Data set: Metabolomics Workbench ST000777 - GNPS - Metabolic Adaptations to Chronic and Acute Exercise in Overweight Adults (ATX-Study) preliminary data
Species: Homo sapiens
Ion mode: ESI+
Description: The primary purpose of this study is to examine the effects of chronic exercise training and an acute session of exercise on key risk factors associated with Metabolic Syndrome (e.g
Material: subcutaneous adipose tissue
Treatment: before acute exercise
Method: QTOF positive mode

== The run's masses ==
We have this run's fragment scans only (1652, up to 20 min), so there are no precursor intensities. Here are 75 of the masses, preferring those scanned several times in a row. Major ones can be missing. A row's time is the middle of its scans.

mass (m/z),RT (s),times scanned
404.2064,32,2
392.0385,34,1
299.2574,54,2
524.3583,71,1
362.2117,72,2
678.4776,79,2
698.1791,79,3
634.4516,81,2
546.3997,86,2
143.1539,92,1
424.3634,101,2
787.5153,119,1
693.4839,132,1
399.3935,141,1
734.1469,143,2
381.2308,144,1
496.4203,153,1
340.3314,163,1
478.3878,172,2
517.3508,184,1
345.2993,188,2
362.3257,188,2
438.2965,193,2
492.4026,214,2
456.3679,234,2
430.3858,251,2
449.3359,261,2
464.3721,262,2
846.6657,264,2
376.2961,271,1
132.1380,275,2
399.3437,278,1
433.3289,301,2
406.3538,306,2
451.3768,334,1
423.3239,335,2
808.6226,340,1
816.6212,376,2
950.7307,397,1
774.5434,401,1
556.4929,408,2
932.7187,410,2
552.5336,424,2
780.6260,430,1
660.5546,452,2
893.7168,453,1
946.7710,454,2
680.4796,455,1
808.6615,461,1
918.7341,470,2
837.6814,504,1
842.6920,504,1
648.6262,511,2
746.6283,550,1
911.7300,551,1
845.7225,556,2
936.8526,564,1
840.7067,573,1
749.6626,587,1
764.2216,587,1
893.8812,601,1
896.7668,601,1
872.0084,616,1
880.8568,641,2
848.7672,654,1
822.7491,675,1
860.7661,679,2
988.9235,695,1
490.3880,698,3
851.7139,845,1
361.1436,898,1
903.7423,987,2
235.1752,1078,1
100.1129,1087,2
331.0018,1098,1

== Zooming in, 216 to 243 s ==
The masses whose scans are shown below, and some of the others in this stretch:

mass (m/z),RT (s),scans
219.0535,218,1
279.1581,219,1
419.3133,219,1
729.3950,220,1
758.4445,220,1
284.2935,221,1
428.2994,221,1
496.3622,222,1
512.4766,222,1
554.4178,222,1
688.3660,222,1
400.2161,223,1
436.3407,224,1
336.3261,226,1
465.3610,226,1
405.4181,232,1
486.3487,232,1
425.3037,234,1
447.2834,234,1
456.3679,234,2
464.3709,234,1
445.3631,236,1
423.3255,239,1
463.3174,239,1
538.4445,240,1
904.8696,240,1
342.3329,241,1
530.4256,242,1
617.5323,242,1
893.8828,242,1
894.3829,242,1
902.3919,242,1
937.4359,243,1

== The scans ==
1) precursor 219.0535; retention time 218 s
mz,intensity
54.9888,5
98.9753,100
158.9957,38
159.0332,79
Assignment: Reads as metal adduct ion.

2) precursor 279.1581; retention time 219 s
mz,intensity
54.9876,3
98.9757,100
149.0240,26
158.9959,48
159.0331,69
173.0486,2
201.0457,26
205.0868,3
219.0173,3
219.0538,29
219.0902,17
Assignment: Reads as calcium adduct ion (CaC10H27N2O4+).

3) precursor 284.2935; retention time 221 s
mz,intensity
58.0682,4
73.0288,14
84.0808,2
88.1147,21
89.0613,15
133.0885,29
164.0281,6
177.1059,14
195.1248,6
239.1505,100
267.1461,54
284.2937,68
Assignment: Best ion formula, uncertain: C18H38NO+. Much of the strong signal is not assigned to this ion.

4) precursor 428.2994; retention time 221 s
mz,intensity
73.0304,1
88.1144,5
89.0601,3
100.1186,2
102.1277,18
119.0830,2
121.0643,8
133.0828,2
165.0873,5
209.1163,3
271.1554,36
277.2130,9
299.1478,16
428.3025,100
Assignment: Formula candidates: C23H42NO6+, score 0.67. Assuming C23H42NO6+: peaks explained: 299.1478 C15H23O6+, 271.1554 C14H23O5+, 209.1163 C12H17O3+, 121.0643 C8H9O+. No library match.

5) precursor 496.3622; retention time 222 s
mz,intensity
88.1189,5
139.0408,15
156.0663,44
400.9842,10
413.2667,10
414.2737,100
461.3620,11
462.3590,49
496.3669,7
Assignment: Small ions: 156.0663 C7H10NO3+. Formula candidates: C28H50NO6+, score 0.37. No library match.

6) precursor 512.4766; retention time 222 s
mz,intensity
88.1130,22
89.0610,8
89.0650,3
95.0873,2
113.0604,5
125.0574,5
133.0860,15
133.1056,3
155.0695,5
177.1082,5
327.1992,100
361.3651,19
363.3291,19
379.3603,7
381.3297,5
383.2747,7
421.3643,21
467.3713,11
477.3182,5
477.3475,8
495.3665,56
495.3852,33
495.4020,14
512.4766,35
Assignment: Small ions: 113.0604 C6H9O2+, 88.1130 C5H14N+. No formula scored well. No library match.

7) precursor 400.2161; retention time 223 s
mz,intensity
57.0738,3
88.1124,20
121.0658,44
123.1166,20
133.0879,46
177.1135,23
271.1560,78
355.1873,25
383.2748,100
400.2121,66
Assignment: Small ions: 123.1166 C9H15+, 88.1124 C5H14N+. No formula scored well. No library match.

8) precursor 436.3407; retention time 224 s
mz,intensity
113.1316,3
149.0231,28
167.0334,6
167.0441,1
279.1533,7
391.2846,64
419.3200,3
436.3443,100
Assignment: Likely formula C26H42O4 ([M+NH4]+, ion C26H46NO4+).
Annotated peaks: 113.1316: C8H17+; 149.0231: C8H5O3+; 167.0334: C8H7O4+; 391.2846: C24H39O4+ loss of C2H7N; 436.3443: C26H46NO4+ (precursor)

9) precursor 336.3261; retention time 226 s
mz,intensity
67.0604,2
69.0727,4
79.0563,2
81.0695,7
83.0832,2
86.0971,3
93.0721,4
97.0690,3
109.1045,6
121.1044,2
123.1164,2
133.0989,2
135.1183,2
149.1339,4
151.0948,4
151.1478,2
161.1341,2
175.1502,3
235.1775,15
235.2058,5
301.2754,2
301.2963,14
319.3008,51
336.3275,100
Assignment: Best ion formula, uncertain: C22H42NO+. This scan alone may not settle the call.
Annotated peaks: 81.0695: C6H9+; 86.0971: C5H12N+; 123.1164: C9H15+; 151.1478: C11H19+ loss of C11H23NO; 235.2058: C16H27O+ loss of C6H15N; 319.3008: C22H39O+ loss of NH3; 336.3275: C22H42NO+ (precursor)

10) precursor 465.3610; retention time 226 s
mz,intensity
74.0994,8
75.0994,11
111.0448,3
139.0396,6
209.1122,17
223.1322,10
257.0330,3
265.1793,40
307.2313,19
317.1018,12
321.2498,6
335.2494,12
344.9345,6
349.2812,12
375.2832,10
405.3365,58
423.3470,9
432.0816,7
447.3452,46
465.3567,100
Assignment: Small ions: 139.0396 C7H7O3+, 111.0448 C6H7O2+. No formula scored well. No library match.

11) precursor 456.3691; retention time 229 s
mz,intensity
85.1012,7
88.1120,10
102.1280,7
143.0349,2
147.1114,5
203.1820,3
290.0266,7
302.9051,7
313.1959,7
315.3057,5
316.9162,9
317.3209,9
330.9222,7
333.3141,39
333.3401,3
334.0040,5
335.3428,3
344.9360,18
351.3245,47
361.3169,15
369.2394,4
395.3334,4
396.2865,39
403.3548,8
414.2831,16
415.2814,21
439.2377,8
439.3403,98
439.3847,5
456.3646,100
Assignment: Formula candidates: C26H50NO5+, score 0.57. Assuming C26H50NO5+: assigned product ions: 439.3403 C26H47O5+, 351.3245 C23H43O2+, 333.3141 C23H41O+, 317.3209 C23H41+, 315.3057 C23H39+, 85.1012 C6H13+. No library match.

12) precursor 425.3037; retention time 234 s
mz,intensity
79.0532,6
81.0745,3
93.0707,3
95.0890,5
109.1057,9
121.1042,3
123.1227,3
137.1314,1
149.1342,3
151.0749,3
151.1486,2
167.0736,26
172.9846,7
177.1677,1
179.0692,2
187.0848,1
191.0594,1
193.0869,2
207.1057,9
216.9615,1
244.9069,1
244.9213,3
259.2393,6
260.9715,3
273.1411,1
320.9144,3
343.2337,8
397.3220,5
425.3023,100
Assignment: Best ion formula, uncertain: C28H41O3+.

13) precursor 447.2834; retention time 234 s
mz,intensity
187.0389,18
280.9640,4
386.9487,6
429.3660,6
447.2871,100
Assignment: Best ion formula, uncertain: C28H40NaO3+. This ion alone may not settle the call.
Annotated peaks: 187.0389: C11H7O3+; 447.2871: C28H40NaO3+ (precursor)

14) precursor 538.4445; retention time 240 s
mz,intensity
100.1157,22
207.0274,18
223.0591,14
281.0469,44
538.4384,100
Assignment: Reads as siloxane background ion.

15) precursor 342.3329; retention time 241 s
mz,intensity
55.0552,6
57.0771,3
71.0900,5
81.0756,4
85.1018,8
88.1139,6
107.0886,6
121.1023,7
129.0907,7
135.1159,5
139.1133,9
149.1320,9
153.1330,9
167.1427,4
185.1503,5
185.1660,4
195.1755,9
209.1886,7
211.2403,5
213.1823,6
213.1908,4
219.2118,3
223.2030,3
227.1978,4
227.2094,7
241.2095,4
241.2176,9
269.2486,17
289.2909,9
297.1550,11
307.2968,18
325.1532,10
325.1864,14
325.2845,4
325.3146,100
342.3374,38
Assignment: Composition C21H44NO2+; not identified further. This scan alone may not settle the call. Much of the strong signal is not assigned to this ion.

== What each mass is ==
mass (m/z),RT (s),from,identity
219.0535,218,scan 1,probably a metal adduct ion
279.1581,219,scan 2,probably a calcium adduct ion
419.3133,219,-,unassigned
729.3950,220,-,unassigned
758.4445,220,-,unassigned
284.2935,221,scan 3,tentatively C18H38NO+ (the spectrum may be mixed)
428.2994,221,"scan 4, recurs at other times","unassigned (perhaps background, or a peak's tail)"
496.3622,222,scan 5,unassigned
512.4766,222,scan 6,unassigned
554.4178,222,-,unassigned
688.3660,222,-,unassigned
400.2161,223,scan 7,unassigned
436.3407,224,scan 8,probably C26H42O4 [M+NH4]+
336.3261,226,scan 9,tentatively C22H42NO+
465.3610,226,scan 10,unassigned
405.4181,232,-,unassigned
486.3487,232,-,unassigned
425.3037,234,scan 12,tentatively C28H41O3+
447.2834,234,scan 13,tentatively C28H40NaO3+
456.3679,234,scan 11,unassigned
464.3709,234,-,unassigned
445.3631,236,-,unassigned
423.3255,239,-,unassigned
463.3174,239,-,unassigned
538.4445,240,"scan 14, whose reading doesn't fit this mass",unassigned
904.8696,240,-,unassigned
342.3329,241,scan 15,probably C21H44NO2+ (the spectrum may be mixed)
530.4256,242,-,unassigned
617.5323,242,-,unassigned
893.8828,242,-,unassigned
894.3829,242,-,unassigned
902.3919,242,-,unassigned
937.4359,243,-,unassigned